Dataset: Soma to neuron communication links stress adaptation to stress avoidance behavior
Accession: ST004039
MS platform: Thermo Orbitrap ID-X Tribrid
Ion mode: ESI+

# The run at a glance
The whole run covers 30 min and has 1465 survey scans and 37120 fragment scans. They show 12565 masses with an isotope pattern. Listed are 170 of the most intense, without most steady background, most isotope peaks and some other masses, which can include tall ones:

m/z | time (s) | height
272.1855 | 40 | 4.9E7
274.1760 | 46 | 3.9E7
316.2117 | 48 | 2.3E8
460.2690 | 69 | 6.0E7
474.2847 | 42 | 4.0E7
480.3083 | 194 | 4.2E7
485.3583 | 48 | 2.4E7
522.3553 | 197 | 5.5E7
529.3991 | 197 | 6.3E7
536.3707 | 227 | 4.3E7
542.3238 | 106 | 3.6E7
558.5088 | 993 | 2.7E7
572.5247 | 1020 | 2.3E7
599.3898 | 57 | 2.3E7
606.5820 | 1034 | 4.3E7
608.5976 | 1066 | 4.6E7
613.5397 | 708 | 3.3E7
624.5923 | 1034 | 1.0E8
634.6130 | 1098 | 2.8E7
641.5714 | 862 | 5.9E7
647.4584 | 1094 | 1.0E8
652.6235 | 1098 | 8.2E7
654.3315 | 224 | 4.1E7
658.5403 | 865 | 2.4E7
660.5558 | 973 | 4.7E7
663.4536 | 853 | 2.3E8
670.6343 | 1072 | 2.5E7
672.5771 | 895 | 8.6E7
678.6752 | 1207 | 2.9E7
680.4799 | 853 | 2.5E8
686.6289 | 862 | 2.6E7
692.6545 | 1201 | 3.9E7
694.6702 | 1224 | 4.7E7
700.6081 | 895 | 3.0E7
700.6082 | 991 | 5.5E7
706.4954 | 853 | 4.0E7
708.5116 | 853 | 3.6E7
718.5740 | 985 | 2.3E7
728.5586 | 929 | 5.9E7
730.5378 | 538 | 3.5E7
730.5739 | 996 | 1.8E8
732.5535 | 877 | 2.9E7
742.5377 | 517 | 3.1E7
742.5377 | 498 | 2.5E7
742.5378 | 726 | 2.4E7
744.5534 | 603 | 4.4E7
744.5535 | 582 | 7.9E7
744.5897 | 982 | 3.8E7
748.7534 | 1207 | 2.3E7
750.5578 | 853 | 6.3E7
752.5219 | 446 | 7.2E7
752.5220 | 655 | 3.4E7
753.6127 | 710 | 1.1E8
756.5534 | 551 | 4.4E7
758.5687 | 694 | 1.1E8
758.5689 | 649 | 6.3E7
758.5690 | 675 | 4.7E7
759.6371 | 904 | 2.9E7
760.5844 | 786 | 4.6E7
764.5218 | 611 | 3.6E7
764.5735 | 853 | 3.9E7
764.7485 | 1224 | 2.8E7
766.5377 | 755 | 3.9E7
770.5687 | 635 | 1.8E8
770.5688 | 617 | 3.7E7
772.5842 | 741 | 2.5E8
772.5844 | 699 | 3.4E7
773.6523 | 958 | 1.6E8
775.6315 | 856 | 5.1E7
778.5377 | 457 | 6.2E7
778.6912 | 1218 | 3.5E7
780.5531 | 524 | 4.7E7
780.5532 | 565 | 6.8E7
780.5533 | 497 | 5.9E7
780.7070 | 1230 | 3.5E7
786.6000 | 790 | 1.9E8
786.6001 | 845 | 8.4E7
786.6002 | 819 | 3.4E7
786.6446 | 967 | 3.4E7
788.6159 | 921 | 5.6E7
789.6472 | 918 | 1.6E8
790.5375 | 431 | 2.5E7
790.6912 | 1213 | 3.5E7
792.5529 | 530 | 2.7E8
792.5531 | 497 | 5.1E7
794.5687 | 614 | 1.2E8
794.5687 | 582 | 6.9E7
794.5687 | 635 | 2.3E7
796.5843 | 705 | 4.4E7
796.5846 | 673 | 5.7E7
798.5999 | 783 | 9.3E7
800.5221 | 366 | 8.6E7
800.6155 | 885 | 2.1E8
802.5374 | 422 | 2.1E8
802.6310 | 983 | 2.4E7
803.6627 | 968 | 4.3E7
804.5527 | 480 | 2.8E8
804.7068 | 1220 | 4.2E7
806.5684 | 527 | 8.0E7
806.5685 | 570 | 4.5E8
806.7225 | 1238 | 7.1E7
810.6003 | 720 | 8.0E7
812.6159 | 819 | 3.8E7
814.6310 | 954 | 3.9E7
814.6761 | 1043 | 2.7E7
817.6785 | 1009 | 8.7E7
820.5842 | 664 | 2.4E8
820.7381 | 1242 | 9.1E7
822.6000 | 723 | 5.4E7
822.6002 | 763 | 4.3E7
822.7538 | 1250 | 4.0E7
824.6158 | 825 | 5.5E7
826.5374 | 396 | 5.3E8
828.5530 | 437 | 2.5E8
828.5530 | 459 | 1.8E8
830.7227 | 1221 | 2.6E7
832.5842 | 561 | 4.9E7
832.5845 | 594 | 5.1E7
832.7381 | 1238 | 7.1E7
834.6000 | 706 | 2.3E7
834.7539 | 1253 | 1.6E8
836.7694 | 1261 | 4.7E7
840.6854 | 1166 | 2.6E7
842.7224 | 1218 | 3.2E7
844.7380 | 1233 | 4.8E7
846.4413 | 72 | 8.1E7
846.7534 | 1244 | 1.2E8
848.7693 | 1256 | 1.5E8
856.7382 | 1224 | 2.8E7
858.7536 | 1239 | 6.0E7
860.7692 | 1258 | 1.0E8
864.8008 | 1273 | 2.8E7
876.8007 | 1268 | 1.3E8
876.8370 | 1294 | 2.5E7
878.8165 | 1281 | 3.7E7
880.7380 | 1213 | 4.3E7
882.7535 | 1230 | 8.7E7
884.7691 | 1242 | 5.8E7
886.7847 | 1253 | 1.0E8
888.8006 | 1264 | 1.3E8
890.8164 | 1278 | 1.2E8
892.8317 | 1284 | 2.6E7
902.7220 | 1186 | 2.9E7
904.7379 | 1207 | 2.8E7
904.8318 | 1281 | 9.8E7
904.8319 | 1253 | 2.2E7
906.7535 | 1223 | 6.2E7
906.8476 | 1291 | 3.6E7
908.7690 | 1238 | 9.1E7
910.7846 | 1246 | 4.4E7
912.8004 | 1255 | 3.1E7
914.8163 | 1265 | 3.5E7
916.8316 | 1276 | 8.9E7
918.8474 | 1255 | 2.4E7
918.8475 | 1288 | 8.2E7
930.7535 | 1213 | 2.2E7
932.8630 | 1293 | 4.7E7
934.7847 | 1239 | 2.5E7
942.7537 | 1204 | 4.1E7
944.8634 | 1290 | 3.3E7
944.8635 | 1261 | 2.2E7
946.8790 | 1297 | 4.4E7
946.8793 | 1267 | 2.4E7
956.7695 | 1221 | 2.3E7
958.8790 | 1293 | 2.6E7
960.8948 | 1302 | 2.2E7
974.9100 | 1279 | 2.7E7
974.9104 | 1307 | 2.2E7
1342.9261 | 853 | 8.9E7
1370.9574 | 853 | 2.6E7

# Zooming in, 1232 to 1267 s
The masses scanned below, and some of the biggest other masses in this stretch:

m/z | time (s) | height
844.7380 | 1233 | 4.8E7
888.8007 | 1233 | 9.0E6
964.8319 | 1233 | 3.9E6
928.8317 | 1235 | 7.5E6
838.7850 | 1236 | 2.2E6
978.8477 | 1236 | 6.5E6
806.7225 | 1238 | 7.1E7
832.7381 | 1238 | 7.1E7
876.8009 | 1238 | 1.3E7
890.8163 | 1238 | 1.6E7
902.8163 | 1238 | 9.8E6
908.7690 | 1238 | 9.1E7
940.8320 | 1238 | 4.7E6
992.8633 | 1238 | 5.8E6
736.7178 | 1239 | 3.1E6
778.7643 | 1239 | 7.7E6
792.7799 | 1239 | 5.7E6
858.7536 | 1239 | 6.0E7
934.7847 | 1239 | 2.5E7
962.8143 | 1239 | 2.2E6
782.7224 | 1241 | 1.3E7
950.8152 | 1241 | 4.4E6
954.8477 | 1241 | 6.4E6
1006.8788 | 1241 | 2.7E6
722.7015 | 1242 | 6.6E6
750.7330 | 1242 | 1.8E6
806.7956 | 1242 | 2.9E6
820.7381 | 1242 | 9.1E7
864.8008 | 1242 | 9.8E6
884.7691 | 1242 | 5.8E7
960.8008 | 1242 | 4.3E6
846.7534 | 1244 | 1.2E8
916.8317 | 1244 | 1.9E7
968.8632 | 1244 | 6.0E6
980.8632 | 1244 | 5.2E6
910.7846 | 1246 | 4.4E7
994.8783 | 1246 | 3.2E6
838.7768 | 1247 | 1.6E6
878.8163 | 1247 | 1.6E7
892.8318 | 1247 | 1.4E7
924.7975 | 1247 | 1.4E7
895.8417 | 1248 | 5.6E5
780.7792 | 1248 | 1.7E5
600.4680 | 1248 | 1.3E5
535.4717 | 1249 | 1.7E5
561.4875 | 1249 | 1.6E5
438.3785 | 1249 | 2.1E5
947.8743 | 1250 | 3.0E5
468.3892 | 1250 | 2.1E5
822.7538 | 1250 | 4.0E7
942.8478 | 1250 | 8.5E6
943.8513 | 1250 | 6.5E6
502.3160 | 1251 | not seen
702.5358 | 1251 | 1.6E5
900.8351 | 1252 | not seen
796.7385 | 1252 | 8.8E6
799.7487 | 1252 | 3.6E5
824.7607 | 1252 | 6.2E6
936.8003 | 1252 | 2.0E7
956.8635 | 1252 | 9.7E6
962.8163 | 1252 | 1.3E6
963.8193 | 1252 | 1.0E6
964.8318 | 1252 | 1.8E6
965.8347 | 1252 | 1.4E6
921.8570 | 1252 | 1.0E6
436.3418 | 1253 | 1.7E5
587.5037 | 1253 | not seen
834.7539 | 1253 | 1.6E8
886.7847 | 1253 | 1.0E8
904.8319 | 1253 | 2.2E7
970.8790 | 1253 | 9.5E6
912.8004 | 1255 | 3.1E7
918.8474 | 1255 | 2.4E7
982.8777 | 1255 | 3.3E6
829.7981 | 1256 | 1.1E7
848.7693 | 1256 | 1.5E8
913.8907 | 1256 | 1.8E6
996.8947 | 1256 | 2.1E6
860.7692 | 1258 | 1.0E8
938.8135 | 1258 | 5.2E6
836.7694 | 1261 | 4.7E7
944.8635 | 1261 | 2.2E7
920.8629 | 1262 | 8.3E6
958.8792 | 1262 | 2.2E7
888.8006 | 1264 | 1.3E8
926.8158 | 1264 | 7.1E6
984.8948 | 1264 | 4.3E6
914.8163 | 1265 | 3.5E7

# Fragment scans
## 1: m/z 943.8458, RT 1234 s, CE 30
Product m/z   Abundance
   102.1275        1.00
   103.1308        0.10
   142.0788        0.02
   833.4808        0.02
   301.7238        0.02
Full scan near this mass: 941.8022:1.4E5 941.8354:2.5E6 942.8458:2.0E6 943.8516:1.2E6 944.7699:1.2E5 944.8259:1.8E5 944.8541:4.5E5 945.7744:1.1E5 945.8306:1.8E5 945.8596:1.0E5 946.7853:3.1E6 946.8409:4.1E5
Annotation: Ion formula probably C59H111N2O6+. This ion alone may not settle the call.
Peak formulas, by exact mass: m/z 102.1275 C6H16N+

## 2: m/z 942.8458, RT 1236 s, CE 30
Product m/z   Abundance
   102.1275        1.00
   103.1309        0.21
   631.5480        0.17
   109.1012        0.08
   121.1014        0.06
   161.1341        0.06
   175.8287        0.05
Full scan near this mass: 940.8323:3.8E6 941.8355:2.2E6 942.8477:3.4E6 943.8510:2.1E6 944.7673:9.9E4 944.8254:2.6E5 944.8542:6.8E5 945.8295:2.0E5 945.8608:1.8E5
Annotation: Ion formula probably C60H112NO6+. This scan alone may not settle the call.
Peak formulas, by exact mass: m/z 109.1012 C8H13+; m/z 121.1014 C9H13+

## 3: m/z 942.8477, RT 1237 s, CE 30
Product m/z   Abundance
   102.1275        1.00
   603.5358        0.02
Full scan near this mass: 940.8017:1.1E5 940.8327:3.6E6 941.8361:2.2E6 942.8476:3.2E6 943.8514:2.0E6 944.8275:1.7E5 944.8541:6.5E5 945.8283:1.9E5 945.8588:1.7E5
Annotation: Ion formula probably C60H112NO6+. This scan alone may not settle the call.

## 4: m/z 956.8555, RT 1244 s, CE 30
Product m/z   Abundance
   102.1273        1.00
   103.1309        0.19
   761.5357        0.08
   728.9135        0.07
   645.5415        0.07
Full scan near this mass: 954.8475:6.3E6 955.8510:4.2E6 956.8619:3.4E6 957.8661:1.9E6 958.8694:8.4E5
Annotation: Ion formula probably C61H112NO6+. What was isolated is the M+2 isotope of that ion.

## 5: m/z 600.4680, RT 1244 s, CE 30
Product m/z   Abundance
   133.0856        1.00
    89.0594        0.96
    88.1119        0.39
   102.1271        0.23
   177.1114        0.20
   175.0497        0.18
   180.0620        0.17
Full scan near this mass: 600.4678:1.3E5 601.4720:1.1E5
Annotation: Fragments with one fitting formula: 133.0856 C6H13O3+, 102.1271 C6H16N+, 89.0594 C4H9O2+, 88.1119 C5H14N+. Commonly read as 133.0856 (polyethylene glycol unit), 89.0594 (polyethylene glycol unit), though other structures fit. Formula: undetermined. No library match.

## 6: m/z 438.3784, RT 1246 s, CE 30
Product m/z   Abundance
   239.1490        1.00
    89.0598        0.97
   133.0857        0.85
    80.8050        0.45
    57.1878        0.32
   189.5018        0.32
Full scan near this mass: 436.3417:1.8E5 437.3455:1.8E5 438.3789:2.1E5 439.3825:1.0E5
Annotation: Likely formula C23H48O6 ([M+NH4]+, ion C23H52NO6+).
Peak formulas, by exact mass: m/z 239.1490 C10H23O6+
Possible structures for C23H48O6 [M+NH4]+ (probability): 0.15 2-[2-[2-[2-(2-tridecoxyethoxy)ethoxy]ethoxy]ethoxy]ethanol, CCCCCCCCCCCCCOCCOCCOCCOCCOCCO; 0.05 CCCCCCCCCCCC(C)OCCOCCOCCOCCOCCO (in silico); 0.80 other

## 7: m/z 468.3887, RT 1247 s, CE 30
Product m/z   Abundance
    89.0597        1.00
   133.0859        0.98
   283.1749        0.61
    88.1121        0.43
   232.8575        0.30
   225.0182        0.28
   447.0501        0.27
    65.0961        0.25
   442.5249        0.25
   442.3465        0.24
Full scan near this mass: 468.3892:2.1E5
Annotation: Ion formula probably C24H54NO7+. This scan alone may not settle the call.
Peak formulas, by exact mass: m/z 283.1749 C12H27O7+

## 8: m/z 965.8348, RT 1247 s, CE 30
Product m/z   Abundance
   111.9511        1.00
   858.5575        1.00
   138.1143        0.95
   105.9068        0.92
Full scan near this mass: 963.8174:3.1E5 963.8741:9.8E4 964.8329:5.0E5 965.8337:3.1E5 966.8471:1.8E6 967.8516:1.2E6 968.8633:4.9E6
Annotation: Ion formula probably C62H110NO6+. What was isolated is the M+1 isotope of that ion.

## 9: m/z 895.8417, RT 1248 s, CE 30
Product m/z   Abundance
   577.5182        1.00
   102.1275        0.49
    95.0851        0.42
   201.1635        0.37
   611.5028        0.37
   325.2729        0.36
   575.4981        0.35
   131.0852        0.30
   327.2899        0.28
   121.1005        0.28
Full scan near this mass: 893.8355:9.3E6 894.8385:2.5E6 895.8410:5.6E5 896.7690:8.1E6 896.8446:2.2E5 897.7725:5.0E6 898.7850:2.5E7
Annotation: Composition C55H111N2O6+; not identified further. This ion alone may not settle the call.
Peak formulas, by exact mass: m/z 95.0851 C7H11+; m/z 102.1275 C6H16N+; m/z 121.1005 C9H13+; m/z 131.0852 C10H11+; m/z 201.1635 C15H21+; m/z 325.2729 C20H37O3+; m/z 575.4981 C32H67N2O6+

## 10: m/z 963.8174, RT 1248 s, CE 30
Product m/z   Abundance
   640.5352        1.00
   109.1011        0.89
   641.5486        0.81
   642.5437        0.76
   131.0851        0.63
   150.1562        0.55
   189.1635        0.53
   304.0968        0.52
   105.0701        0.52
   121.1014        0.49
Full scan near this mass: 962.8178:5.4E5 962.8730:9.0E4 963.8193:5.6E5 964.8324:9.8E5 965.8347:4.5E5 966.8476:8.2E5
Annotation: Ion formula probably C62H108NO6+. What was isolated is the M+1 isotope of that ion.

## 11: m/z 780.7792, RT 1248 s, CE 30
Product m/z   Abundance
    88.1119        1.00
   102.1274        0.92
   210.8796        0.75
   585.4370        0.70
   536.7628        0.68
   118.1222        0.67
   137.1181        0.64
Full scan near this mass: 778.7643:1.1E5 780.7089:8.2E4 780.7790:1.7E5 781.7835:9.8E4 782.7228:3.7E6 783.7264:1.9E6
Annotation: Ion formula probably C50H102NO4+. This scan alone may not settle the call.

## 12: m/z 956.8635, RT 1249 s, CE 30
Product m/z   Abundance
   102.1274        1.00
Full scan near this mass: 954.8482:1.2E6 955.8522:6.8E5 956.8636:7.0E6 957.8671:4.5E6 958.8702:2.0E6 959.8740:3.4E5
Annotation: Ion formula probably C61H114NO6+.

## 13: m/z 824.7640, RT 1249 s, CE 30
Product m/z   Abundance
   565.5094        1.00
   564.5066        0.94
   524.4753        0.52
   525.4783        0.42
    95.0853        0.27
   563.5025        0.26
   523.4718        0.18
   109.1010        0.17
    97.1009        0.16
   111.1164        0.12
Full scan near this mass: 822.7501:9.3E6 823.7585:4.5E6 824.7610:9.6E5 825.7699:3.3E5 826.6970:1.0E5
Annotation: Fragments with one fitting formula: 111.1164 C8H15+, 109.1010 C8H13+, 97.1009 C7H13+, 95.0853 C7H11+. Formula: undetermined. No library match.

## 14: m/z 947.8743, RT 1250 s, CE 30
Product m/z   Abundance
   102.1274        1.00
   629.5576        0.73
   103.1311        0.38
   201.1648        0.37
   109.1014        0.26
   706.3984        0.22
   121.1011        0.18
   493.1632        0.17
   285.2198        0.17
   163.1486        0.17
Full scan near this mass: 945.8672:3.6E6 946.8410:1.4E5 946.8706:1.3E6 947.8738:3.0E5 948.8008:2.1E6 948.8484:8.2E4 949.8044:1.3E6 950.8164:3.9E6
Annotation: Fragments with one fitting formula: 121.1011 C9H13+, 109.1014 C8H13+, 102.1274 C6H16N+. Formula: undetermined. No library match.

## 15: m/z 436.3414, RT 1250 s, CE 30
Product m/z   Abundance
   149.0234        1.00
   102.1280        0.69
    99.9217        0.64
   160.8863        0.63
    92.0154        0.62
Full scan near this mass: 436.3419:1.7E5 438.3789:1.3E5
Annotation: Ion formula probably C26H46NO4+. Much of the strong signal is not assigned to this ion.

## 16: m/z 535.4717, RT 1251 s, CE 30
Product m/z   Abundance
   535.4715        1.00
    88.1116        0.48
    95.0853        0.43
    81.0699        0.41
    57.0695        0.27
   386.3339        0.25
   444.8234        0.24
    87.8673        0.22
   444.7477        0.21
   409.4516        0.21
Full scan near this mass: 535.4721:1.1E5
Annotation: Ion formula probably C34H63O4+. The call may need more than this one scan.

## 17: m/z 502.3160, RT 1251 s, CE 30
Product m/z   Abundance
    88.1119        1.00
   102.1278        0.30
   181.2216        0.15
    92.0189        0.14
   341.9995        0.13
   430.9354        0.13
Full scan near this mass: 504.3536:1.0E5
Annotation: Fragments with one fitting formula: 102.1278 C6H16N+, 88.1119 C5H14N+. Formula candidates: C29H44NO6+, score 0.39. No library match.

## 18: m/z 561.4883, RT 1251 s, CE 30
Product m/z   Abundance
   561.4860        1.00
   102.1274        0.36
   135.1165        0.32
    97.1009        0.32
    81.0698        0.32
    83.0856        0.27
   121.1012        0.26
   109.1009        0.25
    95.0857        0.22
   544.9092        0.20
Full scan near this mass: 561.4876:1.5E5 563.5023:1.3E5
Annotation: Composition C36H65O4+; not identified further. This scan alone may not settle the call.
Peak formulas, by exact mass: m/z 81.0698 C6H9+; m/z 83.0856 C6H11+; m/z 95.0857 C7H11+; m/z 97.1009 C7H13+; m/z 109.1009 C8H13+; m/z 121.1012 C9H13+; m/z 135.1165 C10H15+; m/z 561.4860 precursor

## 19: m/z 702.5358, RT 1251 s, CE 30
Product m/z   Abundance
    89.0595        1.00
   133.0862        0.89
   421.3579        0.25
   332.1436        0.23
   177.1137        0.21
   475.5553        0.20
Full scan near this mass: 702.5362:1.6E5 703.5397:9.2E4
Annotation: Composition C35H76NO12+; not identified further.
Peak formulas, by exact mass: m/z 89.0595 C4H9O2+; m/z 133.0862 C6H13O3+; m/z 177.1137 C11H15NO+•

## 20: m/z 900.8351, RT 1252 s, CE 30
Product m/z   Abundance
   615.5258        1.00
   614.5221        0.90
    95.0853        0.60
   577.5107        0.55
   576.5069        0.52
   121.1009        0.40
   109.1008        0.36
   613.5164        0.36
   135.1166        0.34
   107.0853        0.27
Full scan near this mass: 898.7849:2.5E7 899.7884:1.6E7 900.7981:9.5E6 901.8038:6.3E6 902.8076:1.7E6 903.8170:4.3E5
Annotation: Ion formula probably C58H110NO5+.

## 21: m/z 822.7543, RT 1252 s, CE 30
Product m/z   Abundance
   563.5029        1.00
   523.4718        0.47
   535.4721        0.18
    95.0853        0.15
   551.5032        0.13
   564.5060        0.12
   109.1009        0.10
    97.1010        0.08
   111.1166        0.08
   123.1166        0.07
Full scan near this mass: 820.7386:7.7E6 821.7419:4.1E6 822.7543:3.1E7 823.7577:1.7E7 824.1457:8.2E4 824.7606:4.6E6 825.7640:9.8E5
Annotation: triacylglycerol; TG 48:1; C51H96O6; [M+NH4]+.
Peak formulas, by exact mass: m/z 95.0853 C7H11+; m/z 97.1010 C7H13+; m/z 109.1009 C8H13+; m/z 111.1166 C8H15+; m/z 123.1166 C9H15+; m/z 523.4718 C33H63O4+; m/z 535.4721 C34H63O4+; m/z 551.5032 C35H67O4+; m/z 563.5029 C36H67O4+

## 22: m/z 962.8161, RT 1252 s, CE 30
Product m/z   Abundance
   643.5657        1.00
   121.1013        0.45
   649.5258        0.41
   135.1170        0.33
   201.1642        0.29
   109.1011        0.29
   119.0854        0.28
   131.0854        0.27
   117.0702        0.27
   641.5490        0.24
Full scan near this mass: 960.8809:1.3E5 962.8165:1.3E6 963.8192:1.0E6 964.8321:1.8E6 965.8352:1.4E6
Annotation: Composition C62H108NO6+; not identified further. Likely class: Glycerolipids.
Peak formulas, by exact mass: m/z 109.1011 C8H13+; m/z 117.0702 C9H9+; m/z 119.0854 C9H11+; m/z 121.1013 C9H13+; m/z 131.0854 C10H11+; m/z 135.1170 C10H15+; m/z 201.1642 C15H21+; m/z 641.5490 C42H73O4+; m/z 643.5657 C42H75O4+; m/z 649.5258 C39H71NO6+•

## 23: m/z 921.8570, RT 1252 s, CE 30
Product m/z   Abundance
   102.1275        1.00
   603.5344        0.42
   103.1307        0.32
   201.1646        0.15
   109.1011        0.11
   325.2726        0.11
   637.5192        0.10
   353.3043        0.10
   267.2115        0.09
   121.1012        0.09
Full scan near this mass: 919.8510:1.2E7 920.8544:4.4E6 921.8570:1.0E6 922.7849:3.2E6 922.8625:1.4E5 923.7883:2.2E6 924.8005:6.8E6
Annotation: Composition C57H113N2O6+; not identified further. This ion alone may not settle the call.
Peak formulas, by exact mass: m/z 102.1275 C6H16N+; m/z 109.1011 C8H13+; m/z 121.1012 C9H13+; m/z 325.2726 C20H37O3+; m/z 353.3043 C22H41O3+

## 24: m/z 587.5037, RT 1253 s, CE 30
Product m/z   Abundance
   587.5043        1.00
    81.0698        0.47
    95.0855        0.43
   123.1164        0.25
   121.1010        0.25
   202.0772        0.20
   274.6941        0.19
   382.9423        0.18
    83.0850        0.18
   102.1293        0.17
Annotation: Ion formula probably C38H67O4+.
Peak formulas, by exact mass: m/z 81.0698 C6H9+; m/z 83.0850 C6H11+; m/z 95.0855 C7H11+; m/z 121.1010 C9H13+; m/z 123.1164 C9H15+; m/z 587.5043 precursor

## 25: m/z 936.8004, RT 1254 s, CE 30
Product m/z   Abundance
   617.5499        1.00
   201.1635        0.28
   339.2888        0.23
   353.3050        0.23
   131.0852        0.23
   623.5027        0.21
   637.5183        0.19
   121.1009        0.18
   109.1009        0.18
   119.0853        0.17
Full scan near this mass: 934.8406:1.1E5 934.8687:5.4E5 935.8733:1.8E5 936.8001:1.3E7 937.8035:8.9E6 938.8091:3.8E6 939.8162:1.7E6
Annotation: Level 3: TG 57:7 | C60H102O6 | [M+NH4]+.
Peak formulas, by exact mass: m/z 109.1009 C8H13+; m/z 119.0853 C9H11+; m/z 121.1009 C9H13+; m/z 131.0852 C10H11+; m/z 201.1635 C15H21+; m/z 339.2888 C21H39O3+; m/z 353.3050 C22H41O3+; m/z 617.5499 C40H73O4+; m/z 623.5027 C41H67O4+; m/z 637.5183 C42H69O4+

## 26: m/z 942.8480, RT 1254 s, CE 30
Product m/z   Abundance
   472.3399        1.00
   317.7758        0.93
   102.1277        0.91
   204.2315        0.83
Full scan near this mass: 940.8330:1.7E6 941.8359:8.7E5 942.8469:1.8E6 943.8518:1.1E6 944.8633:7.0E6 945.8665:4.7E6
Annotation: Composition C60H112NO6+; not identified further. Likely class: Glycerolipids.
Peak formulas, by exact mass: m/z 472.3399 C29H46NO4+

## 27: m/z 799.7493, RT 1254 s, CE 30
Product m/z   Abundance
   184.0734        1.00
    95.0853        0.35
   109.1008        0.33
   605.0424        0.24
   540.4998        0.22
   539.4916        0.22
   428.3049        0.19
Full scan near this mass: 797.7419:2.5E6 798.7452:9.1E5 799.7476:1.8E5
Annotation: Fragments with one fitting formula: 109.1008 C8H13+, 95.0853 C7H11+. Formula: undetermined. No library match.

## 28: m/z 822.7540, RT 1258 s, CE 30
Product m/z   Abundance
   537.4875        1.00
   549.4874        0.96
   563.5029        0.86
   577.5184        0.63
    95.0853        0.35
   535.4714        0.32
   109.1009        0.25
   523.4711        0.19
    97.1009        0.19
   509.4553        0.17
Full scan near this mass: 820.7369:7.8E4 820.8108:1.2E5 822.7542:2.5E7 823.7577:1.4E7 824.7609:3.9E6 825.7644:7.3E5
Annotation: triacylglycerol; TG 48:1; C51H96O6; [M+NH4]+.
Peak formulas, by exact mass: m/z 95.0853 C7H11+; m/z 97.1009 C7H13+; m/z 109.1009 C8H13+; m/z 509.4553 C32H61O4+; m/z 523.4711 C33H63O4+; m/z 535.4714 C34H63O4+; m/z 537.4875 C34H65O4+; m/z 549.4874 C35H65O4+; m/z 563.5029 C36H67O4+; m/z 577.5184 C37H69O4+

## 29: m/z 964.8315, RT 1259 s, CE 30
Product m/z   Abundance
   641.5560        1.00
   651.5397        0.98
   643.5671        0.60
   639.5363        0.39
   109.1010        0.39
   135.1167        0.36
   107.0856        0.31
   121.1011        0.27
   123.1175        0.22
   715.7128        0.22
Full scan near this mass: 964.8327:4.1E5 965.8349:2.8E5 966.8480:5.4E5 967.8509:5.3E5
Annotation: Composition C62H110NO6+; not identified further.
Peak formulas, by exact mass: m/z 107.0856 C8H11+; m/z 109.1010 C8H13+; m/z 121.1011 C9H13+; m/z 123.1175 C9H15+; m/z 135.1167 C10H15+; m/z 643.5671 C45H73NO+•

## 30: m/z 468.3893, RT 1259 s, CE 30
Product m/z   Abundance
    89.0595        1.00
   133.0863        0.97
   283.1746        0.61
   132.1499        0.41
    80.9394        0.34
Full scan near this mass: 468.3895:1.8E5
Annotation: [M+NH4]+ of C24H50O7; a weak lead is Hexaethylene glycol monododecyl ether, CCCCCCCCCCCCOCCOCCOCCOCCOCCOCCO or something close to it.
Peak formulas, by exact mass: m/z 283.1746 C12H27O7+
Possible structures for C24H50O7 [M+NH4]+ (probability): 0.37 Hexaethylene glycol monododecyl ether, CCCCCCCCCCCCOCCOCCOCCOCCOCCOCCO; 0.63 other

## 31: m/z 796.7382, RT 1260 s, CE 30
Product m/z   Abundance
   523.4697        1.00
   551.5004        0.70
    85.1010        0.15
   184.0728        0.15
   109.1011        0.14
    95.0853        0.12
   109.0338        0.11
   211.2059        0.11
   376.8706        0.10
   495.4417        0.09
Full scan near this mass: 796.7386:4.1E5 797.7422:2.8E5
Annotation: Lipid: TG 46:0 (C49H94O6, [M+NH4]+).
Peak formulas, by exact mass: m/z 85.1010 C6H13+; m/z 95.0853 C7H11+; m/z 109.1011 C8H13+; m/z 211.2059 C14H27O+; m/z 523.4697 C33H63O4+

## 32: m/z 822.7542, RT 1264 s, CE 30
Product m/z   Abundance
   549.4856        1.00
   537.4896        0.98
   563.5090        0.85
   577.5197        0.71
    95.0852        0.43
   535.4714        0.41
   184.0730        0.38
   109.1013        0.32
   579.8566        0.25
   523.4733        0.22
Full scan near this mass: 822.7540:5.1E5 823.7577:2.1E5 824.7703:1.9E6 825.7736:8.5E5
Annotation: Level 3: TG 48:1 | C51H96O6 | [M+NH4]+.
Peak formulas, by exact mass: m/z 95.0852 C7H11+; m/z 109.1013 C8H13+; m/z 535.4714 C34H63O4+; m/z 549.4856 C35H65O4+

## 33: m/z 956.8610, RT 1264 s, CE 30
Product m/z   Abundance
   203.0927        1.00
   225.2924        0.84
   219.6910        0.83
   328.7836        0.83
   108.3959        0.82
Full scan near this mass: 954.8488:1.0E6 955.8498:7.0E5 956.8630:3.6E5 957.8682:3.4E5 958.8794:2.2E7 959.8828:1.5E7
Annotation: Ion formula probably C61H114NO6+. This scan alone may not settle the call. Much of the strong signal is not assigned to this ion.

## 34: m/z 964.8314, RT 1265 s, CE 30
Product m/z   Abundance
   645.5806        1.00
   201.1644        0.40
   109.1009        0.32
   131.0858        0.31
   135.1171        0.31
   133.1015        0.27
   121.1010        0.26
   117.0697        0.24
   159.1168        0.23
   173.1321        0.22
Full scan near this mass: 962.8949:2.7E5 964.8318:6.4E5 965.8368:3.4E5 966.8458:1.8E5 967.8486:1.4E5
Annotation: Ion formula probably C62H110NO6+.
Peak formulas, by exact mass: m/z 109.1009 C8H13+; m/z 117.0697 C9H9+; m/z 121.1010 C9H13+; m/z 131.0858 C10H11+; m/z 133.1015 C10H13+; m/z 135.1171 C10H15+; m/z 159.1168 C12H15+; m/z 173.1321 C13H17+; m/z 645.5806 C42H77O4+

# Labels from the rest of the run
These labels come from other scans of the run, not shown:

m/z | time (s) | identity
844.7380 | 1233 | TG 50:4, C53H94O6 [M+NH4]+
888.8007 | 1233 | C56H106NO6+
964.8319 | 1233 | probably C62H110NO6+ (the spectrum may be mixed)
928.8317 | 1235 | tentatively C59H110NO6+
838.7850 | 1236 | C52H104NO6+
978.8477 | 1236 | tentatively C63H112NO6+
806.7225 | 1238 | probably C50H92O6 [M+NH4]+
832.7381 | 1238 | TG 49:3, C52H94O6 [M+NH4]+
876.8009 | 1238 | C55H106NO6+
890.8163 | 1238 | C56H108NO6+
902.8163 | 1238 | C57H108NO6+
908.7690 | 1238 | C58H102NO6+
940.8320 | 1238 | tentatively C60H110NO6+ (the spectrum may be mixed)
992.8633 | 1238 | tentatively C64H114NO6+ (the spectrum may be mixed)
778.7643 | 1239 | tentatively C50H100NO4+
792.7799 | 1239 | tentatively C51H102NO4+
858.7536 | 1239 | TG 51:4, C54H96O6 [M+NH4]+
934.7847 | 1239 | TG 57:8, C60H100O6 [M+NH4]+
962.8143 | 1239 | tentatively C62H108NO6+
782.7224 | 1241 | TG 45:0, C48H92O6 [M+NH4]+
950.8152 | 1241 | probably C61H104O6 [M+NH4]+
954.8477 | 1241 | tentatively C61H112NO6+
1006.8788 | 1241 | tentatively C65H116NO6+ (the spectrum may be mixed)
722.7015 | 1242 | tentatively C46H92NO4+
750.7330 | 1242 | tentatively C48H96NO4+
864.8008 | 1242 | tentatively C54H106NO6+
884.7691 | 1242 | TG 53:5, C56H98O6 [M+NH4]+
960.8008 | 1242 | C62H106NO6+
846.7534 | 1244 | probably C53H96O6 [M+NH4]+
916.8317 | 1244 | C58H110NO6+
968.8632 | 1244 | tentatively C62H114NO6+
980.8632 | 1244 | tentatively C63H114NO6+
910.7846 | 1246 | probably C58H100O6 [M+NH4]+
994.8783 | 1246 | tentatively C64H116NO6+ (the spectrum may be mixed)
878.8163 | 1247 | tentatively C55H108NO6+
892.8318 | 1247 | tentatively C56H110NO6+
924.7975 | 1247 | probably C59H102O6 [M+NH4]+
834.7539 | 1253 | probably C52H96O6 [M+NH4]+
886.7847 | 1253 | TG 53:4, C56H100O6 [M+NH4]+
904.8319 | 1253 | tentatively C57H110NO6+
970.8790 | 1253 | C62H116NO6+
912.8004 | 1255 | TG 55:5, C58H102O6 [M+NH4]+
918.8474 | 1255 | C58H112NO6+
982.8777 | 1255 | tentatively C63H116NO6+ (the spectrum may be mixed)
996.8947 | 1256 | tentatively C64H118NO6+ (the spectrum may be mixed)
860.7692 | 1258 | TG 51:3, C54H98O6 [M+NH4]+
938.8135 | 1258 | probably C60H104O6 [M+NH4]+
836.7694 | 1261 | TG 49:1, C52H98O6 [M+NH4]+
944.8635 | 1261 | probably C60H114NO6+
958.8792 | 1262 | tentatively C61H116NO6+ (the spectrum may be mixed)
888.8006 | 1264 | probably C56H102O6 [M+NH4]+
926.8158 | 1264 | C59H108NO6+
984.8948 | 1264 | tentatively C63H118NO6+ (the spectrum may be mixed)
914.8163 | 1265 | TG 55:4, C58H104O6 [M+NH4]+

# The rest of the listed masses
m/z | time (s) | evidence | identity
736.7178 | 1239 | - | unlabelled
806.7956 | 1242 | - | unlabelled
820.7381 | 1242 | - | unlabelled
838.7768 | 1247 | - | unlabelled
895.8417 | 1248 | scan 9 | probably C55H111N2O6+
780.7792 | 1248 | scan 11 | tentatively C50H102NO4+
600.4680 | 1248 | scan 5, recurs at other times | unlabelled (perhaps background, or a peak's tail)
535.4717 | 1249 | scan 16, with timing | C34H63O4+, probably an in-source fragment of the molecule that gives 822.7538 (TG 48:1)
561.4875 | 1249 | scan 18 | probably C36H65O4+
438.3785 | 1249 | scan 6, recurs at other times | probably C23H48O6 [M+NH4]+ (perhaps background, or a peak's tail)
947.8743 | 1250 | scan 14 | unlabelled
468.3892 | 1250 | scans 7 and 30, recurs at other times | tentatively Hexaethylene glycol monododecyl ether or an isomer, C24H50O7 [M+NH4]+, usually a lab contaminant (perhaps background, or a peak's tail)
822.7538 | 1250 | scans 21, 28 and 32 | TG 48:1, C51H96O6 [M+NH4]+
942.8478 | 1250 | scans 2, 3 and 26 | tentatively C60H112NO6+
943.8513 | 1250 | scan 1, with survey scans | probably an isotope peak of 942.8478, and not the ion that its scan alone suggests
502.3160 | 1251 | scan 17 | unlabelled
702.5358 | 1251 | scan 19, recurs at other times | C35H76NO12+ (perhaps background, or a peak's tail)
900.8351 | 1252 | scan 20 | tentatively C58H110NO5+ (not in the survey scan, so doubtful)
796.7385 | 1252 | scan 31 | TG 46:0, C49H94O6 [M+NH4]+
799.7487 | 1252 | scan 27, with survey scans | probably an isotope peak of 796.7385
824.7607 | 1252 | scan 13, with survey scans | probably an isotope peak of 822.7538
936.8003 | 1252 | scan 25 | TG 57:7, C60H102O6 [M+NH4]+
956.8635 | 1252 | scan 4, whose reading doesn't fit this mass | unlabelled
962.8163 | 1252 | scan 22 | C62H108NO6+
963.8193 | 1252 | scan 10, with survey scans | probably an isotope peak of 962.8163
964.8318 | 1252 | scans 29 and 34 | C62H110NO6+
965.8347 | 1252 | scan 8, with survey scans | probably an isotope peak of 964.8318
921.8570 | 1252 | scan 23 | probably C57H113N2O6+
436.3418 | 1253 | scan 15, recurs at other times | tentatively C26H46NO4+ (the spectrum may be mixed) (perhaps background, or a peak's tail)
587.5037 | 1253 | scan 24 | tentatively C38H67O4+ (not in the survey scan, so doubtful)
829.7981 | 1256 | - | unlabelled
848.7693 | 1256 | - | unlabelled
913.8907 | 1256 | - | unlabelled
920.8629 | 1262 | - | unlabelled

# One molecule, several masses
- At 1250 s, 2 masses probably come from one molecule, TG 48:1 (C51H96O6): 822.7538 [M+NH4]+ and 535.4717 fragment.